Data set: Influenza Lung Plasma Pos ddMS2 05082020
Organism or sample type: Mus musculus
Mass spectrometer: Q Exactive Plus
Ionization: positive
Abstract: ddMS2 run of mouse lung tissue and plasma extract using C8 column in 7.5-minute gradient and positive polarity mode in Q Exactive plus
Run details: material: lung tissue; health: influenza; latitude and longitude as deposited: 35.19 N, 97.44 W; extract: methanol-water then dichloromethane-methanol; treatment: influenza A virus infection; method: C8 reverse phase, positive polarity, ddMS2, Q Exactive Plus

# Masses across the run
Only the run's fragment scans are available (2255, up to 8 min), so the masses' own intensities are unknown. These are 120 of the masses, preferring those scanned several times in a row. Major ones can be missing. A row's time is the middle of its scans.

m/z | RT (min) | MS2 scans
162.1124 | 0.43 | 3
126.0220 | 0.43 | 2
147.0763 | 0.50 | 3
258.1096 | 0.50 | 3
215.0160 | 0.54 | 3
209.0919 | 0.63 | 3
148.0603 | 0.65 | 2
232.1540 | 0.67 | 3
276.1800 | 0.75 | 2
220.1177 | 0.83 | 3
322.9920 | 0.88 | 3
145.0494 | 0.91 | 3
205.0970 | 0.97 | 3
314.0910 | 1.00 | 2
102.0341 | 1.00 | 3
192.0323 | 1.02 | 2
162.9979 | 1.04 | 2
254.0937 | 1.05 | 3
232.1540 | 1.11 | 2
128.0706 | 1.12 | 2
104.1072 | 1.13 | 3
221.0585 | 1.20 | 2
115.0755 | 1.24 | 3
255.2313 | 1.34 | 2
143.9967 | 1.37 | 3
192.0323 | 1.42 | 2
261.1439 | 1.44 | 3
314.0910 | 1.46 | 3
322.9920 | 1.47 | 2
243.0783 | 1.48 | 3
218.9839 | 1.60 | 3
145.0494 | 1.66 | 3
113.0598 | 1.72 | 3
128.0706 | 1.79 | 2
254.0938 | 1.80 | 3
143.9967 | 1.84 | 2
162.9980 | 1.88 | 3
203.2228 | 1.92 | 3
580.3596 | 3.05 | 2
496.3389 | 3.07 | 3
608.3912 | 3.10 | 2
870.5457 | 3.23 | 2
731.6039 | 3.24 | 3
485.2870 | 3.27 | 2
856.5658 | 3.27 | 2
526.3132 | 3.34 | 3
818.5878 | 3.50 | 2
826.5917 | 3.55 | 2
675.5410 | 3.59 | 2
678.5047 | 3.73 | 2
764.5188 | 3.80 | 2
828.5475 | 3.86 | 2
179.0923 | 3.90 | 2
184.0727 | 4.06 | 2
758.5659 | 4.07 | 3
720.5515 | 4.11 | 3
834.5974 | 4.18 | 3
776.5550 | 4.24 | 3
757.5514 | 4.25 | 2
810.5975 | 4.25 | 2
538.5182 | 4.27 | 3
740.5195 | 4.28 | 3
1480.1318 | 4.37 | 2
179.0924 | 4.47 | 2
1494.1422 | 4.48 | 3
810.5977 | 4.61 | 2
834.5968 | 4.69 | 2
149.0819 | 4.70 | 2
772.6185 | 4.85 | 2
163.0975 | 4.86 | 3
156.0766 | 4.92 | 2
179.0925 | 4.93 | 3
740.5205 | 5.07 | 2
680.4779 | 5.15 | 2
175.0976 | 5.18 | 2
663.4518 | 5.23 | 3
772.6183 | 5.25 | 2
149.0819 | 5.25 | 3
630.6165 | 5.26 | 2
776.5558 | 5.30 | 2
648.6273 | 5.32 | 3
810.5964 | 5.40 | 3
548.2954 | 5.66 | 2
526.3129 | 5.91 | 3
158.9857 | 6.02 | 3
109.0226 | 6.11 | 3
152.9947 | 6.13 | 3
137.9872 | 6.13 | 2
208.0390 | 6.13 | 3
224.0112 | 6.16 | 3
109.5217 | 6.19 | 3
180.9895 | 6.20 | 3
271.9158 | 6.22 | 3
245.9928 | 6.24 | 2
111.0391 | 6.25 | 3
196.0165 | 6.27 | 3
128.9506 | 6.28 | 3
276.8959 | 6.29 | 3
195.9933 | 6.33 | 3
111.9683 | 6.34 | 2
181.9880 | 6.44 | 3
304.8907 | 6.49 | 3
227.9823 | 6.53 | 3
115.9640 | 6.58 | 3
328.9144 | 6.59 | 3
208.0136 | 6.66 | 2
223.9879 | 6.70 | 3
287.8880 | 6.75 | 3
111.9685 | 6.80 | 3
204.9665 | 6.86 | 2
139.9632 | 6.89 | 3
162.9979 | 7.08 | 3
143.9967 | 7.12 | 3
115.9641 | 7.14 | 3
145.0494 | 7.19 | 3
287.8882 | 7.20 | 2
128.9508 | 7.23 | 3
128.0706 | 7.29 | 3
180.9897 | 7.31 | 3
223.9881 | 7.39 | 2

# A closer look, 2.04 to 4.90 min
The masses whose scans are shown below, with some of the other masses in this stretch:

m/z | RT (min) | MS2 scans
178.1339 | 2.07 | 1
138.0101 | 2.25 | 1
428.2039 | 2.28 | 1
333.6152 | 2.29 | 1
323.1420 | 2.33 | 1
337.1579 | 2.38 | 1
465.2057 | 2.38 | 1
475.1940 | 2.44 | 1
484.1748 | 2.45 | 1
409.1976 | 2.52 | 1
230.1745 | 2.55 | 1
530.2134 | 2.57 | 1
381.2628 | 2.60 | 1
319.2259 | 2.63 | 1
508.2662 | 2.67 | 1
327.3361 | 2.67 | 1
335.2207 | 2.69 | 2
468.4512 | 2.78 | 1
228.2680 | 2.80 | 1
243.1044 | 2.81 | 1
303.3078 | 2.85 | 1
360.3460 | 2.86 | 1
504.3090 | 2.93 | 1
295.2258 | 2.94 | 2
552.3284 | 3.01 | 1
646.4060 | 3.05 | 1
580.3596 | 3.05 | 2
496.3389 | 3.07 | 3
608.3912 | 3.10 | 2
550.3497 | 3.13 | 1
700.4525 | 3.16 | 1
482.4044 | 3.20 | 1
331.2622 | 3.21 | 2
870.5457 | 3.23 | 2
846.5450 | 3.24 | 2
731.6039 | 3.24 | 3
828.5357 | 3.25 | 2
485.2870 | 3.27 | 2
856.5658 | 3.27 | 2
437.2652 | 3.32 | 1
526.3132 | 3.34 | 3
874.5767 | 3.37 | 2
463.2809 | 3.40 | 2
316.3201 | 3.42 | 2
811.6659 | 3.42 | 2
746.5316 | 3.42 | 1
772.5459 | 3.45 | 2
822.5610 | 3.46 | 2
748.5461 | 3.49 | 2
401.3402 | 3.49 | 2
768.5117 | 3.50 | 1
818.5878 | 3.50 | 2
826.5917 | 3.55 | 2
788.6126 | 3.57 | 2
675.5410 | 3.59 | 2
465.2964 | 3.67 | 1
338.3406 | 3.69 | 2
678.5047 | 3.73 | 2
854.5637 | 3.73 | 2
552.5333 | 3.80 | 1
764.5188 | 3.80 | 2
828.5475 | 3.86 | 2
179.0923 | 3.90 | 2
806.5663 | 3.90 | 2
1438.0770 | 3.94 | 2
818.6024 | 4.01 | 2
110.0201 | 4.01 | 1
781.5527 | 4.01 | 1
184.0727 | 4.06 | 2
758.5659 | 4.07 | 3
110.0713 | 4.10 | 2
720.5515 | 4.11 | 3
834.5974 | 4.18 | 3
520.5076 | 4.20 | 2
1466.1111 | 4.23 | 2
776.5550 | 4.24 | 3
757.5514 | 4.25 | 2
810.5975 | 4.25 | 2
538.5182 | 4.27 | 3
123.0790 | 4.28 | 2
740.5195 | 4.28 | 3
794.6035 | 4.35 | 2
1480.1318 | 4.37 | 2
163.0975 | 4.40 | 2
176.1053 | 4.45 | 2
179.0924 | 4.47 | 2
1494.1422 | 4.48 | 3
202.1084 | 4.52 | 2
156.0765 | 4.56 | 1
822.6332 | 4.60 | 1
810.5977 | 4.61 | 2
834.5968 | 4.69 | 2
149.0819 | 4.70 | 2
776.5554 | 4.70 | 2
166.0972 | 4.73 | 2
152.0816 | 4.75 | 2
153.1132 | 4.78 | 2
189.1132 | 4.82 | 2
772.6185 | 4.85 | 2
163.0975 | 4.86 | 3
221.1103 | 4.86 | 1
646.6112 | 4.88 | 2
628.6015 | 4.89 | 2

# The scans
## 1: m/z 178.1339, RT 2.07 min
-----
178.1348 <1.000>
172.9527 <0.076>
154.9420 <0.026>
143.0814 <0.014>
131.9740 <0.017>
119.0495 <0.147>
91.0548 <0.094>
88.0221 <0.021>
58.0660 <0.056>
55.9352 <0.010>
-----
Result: Ion formula probably C10H16N3+. This spectrum alone may not be enough to confirm it.

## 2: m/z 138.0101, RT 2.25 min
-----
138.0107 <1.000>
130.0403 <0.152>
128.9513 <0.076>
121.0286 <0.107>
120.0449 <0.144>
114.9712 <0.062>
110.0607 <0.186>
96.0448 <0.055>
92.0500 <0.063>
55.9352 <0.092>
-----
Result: Unassigned.

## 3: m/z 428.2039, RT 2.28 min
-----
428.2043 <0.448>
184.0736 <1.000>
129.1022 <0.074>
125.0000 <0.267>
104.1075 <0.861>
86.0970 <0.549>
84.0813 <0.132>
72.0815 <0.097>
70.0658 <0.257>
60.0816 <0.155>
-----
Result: Probably LPC 9:1;O2, C17H34NO9P, as [M+H]+.
Annotated peaks: 60.0816 = C3H10N+; 70.0658 = C4H8N+; 72.0815 = C4H10N+; 84.0813 = C5H10N+; 86.0970 = C5H12N+; 104.1075 = C5H14NO+; 125.0000 = C2H6O4P+; 184.0736 = C5H15NO4P+; 428.2043 = precursor

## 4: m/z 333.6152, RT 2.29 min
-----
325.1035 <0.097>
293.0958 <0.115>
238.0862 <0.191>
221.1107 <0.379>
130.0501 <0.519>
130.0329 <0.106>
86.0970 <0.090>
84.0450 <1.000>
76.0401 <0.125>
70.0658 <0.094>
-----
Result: Low-mass fragments fit 130.0501 C5H8NO3+, 86.0970 C5H12N+, 84.0450 C4H6NO+, 76.0401 C2H6NO2+, 70.0658 C4H8N+. Possible markers: 84.0450 (glutamate or glutamine fragment).

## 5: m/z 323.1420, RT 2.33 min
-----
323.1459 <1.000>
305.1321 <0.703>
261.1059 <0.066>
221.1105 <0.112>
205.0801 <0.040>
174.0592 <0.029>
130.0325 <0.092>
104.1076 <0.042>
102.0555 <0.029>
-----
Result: Tentative formulas, best first: C16H23N2O3S+ 0.73. Top candidate: [M+H]+ of C16H22N2O3S. If C16H23N2O3S+: fragments: 305.1321 C16H21N2O2S+, 261.1059 C14H17N2OS+, 205.0801 C11H13N2S+, 174.0592 C7H12NO2S+, 130.0325 C5H8NOS+, 104.1076 C5H14NO+, 102.0555 C4H8NO2+.

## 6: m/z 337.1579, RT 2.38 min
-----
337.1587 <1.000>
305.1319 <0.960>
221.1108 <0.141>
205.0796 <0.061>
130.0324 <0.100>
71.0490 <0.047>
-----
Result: Tentative formulas, best first: C17H25N2O3S+ 0.20.

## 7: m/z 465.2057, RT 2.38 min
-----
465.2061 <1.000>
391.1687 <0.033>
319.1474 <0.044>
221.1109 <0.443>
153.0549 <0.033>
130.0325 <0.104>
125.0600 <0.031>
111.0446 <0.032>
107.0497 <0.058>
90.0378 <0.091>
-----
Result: Low-mass fragments fit 125.0600 C7H9O2+, 111.0446 C6H7O2+, 107.0497 C7H7O+. Tentative formulas, best first: C23H33N2O6S+ 0.16.

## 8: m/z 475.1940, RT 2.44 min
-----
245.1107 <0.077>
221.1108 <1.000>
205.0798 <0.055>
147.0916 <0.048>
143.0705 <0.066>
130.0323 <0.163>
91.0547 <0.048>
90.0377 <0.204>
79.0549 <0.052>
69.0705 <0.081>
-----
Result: Low-mass fragments fit 79.0549 C6H7+, 69.0705 C5H9+.

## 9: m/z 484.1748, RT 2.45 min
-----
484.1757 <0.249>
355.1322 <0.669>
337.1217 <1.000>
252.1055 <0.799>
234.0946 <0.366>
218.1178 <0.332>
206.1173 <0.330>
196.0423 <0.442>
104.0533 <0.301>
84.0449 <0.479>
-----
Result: Low-mass fragments fit 84.0449 C4H6NO+. Possible markers: 84.0449 (glutamate or glutamine fragment).

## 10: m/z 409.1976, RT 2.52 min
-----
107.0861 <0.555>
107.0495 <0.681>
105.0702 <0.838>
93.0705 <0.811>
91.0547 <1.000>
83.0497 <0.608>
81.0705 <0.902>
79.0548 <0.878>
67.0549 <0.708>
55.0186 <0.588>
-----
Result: Ion formula probably C23H30NaO5+.
Annotated peaks: 55.0186 = C3H3O+; 67.0549 = C5H7+; 79.0548 = C6H7+; 81.0705 = C6H9+; 83.0497 = C5H7O+; 91.0547 = C7H7+; 93.0705 = C7H9+; 105.0702 = C8H9+; 107.0495 = C7H7O+; 107.0861 = C8H11+

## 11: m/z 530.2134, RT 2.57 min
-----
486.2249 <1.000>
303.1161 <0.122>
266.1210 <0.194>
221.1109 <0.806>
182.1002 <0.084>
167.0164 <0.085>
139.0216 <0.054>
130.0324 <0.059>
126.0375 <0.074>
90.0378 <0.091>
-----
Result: Tentative formulas, best first: C27H36N3O4S2+ 0.11.

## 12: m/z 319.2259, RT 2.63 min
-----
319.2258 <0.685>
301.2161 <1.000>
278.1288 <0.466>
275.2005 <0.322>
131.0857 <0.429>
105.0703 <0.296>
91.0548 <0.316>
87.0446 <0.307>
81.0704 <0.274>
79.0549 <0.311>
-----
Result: [M+H-H2O]+ of PGB1 (C20H32O4); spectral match. CCCCCC(O)C=CC1=C(CCCCCCC(=O)O)C(=O)CC1.
Annotated peaks: 79.0549 = C6H7+; 81.0704 = C6H9+; 87.0446 = C4H7O2+ (*CCCC(=O)O); 91.0548 = C7H7+; 105.0703 = C8H9+; 131.0857 = C10H11+; 275.2005 = C18H27O2+; 301.2161 = C20H29O2+; 319.2258 = precursor

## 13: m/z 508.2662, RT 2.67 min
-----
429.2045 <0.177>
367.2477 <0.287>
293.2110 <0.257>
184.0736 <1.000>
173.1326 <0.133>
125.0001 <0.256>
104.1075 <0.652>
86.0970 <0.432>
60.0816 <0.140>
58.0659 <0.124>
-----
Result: Low-mass fragments fit 173.1326 C13H17+, 104.1075 C5H14NO+, 86.0970 C5H12N+, 60.0816 C3H10N+, 58.0659 C3H8N+. Possible markers: 104.1075 (choline). Tentative formulas, best first: C23H43NO9P+ 0.44.

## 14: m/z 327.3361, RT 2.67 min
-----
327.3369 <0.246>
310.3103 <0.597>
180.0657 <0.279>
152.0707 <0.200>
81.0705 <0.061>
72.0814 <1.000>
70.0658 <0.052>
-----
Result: Likely formula C20H42N2O ([M+H]+, ion C20H43N2O+).

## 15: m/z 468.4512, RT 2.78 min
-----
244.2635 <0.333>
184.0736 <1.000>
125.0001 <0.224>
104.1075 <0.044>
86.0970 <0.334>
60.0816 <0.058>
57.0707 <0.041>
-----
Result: Low-mass fragments fit 86.0970 C5H12N+, 60.0816 C3H10N+.

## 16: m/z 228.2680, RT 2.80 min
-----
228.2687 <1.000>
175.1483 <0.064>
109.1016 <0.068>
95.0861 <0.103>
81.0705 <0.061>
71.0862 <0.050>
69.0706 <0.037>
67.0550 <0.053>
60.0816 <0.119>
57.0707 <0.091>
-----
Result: Ion formula C15H34N+; adduct and structure open.

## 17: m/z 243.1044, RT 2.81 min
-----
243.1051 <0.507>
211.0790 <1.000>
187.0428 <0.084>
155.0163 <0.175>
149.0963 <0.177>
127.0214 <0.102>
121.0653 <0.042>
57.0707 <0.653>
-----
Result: Ion formula probably C12H19O3S+. Class: Benzene and substituted derivatives.
Annotated peaks: 57.0707 = C4H9+; 121.0653 = C8H9O+; 127.0214 = C6H7OS+; 149.0963 = C10H13O+; 155.0163 = C7H7O2S+; 187.0428 = C8H11O3S+; 211.0790 = C11H15O2S+; 243.1051 = precursor

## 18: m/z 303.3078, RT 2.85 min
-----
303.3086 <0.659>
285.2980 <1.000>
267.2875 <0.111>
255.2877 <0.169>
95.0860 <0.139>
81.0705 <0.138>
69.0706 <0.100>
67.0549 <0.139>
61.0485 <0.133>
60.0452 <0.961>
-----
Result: Ion formula probably C18H40NO2+. The selected precursor is its M+1 isotope peak.

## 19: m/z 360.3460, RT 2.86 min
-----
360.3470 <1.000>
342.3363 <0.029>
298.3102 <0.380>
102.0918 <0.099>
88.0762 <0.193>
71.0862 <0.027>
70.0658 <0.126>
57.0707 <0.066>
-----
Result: Likely formula C21H45NO3 ([M+H]+, ion C21H46NO3+).
Candidates for C21H45NO3 [M+H]+, with the chance of each: CCCCCCCCCCCCCCCN(CCO)CCOCCO (in silico): 0.22; none of these: 0.78
Annotated peaks: 57.0707 = C4H9+; 70.0658 = C4H8N+; 71.0862 = C5H11+; 88.0762 = C4H10NO+; 102.0918 = C5H12NO+; 360.3470 = precursor

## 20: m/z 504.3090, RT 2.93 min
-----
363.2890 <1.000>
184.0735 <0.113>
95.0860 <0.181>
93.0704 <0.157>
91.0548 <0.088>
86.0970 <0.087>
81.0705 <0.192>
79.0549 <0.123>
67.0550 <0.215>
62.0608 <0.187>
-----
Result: Ion formula C25H47NO7P+; adduct and structure open. May be an in-source fragment.
Annotated peaks: 62.0608 = C2H8NO+; 67.0550 = C5H7+; 79.0549 = C6H7+; 81.0705 = C6H9+; 86.0970 = C5H12N+; 91.0548 = C7H7+; 93.0704 = C7H9+; 95.0860 = C7H11+; 184.0735 = C5H15NO4P+

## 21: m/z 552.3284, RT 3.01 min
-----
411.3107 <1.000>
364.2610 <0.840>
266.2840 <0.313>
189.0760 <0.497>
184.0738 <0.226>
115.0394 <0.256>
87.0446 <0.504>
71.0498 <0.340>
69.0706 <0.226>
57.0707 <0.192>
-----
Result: Ion formula probably C26H51NO9P+.
Annotated peaks: 57.0707 = C4H9+; 69.0706 = C5H9+; 71.0498 = C4H7O+; 87.0446 = C4H7O2+; 115.0394 = C5H7O3+; 184.0738 = C5H15NO4P+; 189.0760 = C8H13O5+; 364.2610 = C18H39NO4P+; 411.3107 = C24H43O5+

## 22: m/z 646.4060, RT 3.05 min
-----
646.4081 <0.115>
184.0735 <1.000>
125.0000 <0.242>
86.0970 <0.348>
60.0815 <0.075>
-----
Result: Ion formula probably C33H61NO9P+.
Annotated peaks: 60.0815 = C3H10N+; 86.0970 = C5H12N+; 125.0000 = C2H6O4P+; 184.0735 = C5H15NO4P+; 646.4081 = precursor

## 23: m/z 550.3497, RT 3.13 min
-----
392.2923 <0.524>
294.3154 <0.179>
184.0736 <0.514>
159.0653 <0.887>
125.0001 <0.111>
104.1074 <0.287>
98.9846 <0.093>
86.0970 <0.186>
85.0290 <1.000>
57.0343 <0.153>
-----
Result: Ion formula probably C27H53NO8P+.
Annotated peaks: 57.0343 = C3H5O+; 85.0290 = C4H5O2+; 86.0970 = C5H12N+; 98.9846 = H4O4P+; 104.1074 = C5H14NO+; 125.0001 = C2H6O4P+; 159.0653 = C7H11O4+; 184.0736 = C5H15NO4P+; 294.3154 = C20H40N+; 392.2923 = C20H43NO4P+

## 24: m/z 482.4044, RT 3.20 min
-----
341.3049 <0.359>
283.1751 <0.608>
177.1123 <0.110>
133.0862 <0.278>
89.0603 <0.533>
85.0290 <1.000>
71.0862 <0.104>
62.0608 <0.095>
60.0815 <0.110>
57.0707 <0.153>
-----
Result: Likely formula C25H52O7 ([M+NH4]+, ion C25H56NO7+).
Annotated peaks: 57.0707 = C4H9+; 71.0862 = C5H11+; 85.0290 = C4H5O2+; 283.1751 = C12H27O7+

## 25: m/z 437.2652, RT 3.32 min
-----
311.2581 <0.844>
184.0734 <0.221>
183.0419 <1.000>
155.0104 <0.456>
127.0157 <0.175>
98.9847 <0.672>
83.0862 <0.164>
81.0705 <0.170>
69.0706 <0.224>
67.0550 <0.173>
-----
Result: Low-mass fragments fit 83.0862 C6H11+, 81.0705 C6H9+, 69.0706 C5H9+, 67.0550 C5H7+.

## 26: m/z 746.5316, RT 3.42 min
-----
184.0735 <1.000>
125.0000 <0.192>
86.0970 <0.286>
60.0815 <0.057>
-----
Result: [M+H]+ of PC 32:2;O, C40H76NO9P.
Annotated peaks: 60.0815 = C3H10N+; 86.0970 = C5H12N+; 125.0000 = C2H6O4P+; 184.0735 = C5H15NO4P+

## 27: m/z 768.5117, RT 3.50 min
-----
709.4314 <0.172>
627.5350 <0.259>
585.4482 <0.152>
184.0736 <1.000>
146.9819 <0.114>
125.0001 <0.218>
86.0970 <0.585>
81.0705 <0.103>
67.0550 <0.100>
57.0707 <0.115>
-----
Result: Elutes with scan 26, and the two masses fit one molecule, C40H76NO9P, as [M+H]+ there and [M+Na]+ here. The ion is then C40H76NNaO9P+.
Annotated peaks: 57.0707 = C4H9+; 67.0550 = C5H7+; 81.0705 = C6H9+; 86.0970 = C5H12N+; 146.9819 = C2H5NaO4P+; 627.5350 = C39H72NaO4+

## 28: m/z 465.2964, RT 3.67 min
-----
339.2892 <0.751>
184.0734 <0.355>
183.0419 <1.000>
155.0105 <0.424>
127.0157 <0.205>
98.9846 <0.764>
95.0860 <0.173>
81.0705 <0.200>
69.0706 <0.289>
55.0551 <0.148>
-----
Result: Low-mass fragments fit 95.0860 C7H11+, 81.0705 C6H9+, 69.0706 C5H9+, 55.0551 C4H7+.

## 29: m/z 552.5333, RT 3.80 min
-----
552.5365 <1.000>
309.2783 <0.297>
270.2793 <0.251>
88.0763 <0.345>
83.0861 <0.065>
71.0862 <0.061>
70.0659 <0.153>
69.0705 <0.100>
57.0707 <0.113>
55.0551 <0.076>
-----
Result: Ion formula probably C35H70NO3+.
Annotated peaks: 55.0551 = C4H7+; 57.0707 = C4H9+; 69.0705 = C5H9+; 70.0659 = C4H8N+; 71.0862 = C5H11+; 83.0861 = C6H11+; 88.0763 = C4H10NO+; 270.2793 = C17H36NO+; 552.5365 = precursor

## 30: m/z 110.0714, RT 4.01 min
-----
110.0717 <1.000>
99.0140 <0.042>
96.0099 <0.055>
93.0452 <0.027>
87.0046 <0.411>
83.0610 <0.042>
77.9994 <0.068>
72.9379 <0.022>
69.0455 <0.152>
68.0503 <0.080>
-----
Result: Ion formula probably C5H8N3+.

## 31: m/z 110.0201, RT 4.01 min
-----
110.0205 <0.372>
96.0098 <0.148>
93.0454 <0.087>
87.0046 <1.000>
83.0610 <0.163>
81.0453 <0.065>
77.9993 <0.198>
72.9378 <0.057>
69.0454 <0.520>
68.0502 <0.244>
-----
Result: No confident match or formula.

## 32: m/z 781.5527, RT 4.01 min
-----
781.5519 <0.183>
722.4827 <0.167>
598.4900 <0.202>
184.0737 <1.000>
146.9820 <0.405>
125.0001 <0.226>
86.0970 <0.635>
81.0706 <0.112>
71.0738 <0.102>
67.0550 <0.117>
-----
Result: Ion formula probably C42H80NNaO8P+. The selected precursor is its M+1 isotope peak.

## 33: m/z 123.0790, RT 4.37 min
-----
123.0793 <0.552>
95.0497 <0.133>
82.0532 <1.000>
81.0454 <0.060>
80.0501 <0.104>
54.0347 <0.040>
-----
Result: Low-mass fragments fit 95.0497 C6H7O+, 81.0454 C4H5N2+, 80.0501 C5H6N+.

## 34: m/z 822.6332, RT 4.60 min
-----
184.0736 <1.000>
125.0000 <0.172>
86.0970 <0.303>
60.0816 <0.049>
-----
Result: Probably PC O-40:5, C48H88NO7P, as [M+H]+.
Annotated peaks: 60.0816 = C3H10N+; 86.0970 = C5H12N+; 125.0000 = C2H6O4P+; 184.0736 = C5H15NO4P+

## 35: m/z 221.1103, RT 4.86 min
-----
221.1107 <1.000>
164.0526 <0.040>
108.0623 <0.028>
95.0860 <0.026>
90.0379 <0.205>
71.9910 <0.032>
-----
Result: [M+H]+ of C12H16N2S, probably Xylazine, Cc1cccc(C)c1NC1=NCCCS1.
Candidates for C12H16N2S [M+H]+, with the chance of each: Xylazine, Cc1cccc(C)c1NC1=NCCCS1: 0.89; none of these: 0.11
Annotated peaks: 71.9910 = C2H2NS+; 90.0379 = C3H8NS+; 95.0860 = C7H11+; 164.0526 = C9H10NS+; 221.1107 = precursor

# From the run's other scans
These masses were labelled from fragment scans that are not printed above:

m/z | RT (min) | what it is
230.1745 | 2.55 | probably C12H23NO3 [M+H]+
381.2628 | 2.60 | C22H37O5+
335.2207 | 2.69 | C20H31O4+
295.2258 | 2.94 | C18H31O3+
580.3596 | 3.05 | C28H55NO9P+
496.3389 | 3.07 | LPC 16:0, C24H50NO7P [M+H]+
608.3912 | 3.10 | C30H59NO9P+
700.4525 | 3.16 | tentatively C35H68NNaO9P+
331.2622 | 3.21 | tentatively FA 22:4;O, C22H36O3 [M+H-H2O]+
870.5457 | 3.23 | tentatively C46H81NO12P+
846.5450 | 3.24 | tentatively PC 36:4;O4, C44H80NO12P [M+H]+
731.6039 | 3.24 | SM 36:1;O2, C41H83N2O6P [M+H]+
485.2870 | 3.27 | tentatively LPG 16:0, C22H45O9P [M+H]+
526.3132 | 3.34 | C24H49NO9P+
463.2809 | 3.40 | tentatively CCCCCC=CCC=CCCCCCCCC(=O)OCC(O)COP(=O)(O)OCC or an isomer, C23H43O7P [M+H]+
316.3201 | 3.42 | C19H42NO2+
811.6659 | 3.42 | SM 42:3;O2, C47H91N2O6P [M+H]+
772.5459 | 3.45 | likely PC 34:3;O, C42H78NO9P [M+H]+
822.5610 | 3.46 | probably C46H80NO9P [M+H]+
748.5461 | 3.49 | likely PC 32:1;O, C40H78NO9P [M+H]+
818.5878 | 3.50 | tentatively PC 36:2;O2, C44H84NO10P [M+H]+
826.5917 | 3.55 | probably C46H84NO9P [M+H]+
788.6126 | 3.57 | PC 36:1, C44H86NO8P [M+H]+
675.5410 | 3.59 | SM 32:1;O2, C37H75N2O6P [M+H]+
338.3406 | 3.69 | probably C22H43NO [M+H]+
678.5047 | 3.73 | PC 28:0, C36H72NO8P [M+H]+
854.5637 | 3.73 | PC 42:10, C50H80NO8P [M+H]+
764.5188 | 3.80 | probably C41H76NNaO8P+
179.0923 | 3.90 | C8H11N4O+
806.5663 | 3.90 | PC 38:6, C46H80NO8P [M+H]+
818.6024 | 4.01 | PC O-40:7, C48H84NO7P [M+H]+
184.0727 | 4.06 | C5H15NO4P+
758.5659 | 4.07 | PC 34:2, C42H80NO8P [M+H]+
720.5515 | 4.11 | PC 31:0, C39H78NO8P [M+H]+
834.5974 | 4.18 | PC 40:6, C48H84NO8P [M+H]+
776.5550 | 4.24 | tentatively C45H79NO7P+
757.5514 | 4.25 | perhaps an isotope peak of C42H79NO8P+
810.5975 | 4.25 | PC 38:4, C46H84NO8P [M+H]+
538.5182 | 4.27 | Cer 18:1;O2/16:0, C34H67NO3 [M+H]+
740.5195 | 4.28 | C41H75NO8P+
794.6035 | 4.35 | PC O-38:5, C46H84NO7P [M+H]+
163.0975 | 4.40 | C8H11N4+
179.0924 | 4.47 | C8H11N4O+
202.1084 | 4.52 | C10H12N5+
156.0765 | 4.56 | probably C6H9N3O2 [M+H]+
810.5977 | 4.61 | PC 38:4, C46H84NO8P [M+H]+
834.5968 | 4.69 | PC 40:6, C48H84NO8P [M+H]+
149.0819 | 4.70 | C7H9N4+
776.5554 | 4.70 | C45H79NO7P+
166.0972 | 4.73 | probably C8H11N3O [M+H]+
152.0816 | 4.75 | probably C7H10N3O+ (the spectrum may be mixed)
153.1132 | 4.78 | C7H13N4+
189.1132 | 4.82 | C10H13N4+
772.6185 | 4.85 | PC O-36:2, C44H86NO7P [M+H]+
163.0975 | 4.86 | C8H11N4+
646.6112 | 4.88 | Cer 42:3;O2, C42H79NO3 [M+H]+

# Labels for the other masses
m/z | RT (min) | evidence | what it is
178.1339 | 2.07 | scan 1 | tentatively C10H16N3+
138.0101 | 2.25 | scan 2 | unknown
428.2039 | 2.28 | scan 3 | likely LPC 9:1;O2, C17H34NO9P [M+H]+
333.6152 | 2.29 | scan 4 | unknown
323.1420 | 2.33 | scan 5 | unknown
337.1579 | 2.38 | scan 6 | unknown
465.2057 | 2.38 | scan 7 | unknown
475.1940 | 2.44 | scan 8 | unknown
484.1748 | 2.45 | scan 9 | unknown
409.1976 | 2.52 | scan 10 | tentatively C23H30NaO5+
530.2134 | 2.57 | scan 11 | unknown
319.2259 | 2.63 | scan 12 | putatively PGB1, C20H32O4 [M+H-H2O]+
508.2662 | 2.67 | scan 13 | unknown
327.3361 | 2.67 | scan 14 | probably C20H42N2O [M+H]+
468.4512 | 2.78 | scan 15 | unknown
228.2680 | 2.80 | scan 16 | probably C15H34N+
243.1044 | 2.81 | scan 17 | tentatively C12H19O3S+
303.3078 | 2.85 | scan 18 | perhaps an isotope peak of C18H40NO2+
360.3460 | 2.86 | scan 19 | probably C21H45NO3 [M+H]+
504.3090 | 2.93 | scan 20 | C25H47NO7P+
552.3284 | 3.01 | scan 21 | tentatively C26H51NO9P+
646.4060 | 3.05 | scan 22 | tentatively C33H61NO9P+
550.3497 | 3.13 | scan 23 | tentatively C27H53NO8P+
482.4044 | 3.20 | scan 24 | probably C25H52O7 [M+NH4]+
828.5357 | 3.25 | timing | probably [M+H-H2O]+ of the molecule that gives 846.5450 (tentatively PC 36:4;O4)
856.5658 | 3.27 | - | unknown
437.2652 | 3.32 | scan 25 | unknown
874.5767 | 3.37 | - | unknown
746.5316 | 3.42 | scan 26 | PC 32:2;O, C40H76NO9P [M+H]+
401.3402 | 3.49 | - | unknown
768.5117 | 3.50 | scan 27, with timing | probably [M+Na]+ of the molecule that gives 746.5316 (PC 32:2;O)
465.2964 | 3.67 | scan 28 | unknown
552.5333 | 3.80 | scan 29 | tentatively C35H70NO3+
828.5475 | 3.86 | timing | probably [M+Na]+ of the molecule that gives 806.5663 (PC 38:6)
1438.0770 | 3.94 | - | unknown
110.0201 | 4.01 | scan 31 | unknown
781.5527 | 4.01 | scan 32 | perhaps an isotope peak of C42H80NNaO8P+
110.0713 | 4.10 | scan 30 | tentatively C5H8N3+
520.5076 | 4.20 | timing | probably [M+H-H2O]+ of the molecule that gives 538.5182 (Cer 18:1;O2/16:0)
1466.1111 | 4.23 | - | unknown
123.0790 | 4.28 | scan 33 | unknown
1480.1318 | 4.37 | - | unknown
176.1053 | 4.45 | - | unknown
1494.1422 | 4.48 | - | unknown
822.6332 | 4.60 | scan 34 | likely PC O-40:5, C48H88NO7P [M+H]+
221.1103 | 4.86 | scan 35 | likely Xylazine, C12H16N2S [M+H]+
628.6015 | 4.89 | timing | probably [M+H-H2O]+ of the molecule that gives 646.6112 (Cer 42:3;O2)

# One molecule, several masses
- At 3.24 min, 2 masses probably come from one molecule, tentatively PC 36:4;O4 (C44H80NO12P): 846.5450 [M+H]+ and 828.5357 [M+H-H2O]+.
- At 3.42 min, 2 masses probably come from one molecule, PC 32:2;O (C40H76NO9P): 746.5316 [M+H]+ and 768.5117 [M+Na]+.
- At 3.90 min, 2 masses probably come from one molecule, PC 38:6 (C46H80NO8P): 806.5663 [M+H]+ and 828.5475 [M+Na]+.
- At 4.27 min, 2 masses probably come from one molecule, Cer 18:1;O2/16:0 (C34H67NO3): 538.5182 [M+H]+ and 520.5076 [M+H-H2O]+.
- At 4.88 min, 2 masses probably come from one molecule, Cer 42:3;O2 (C42H79NO3): 646.6112 [M+H]+ and 628.6015 [M+H-H2O]+.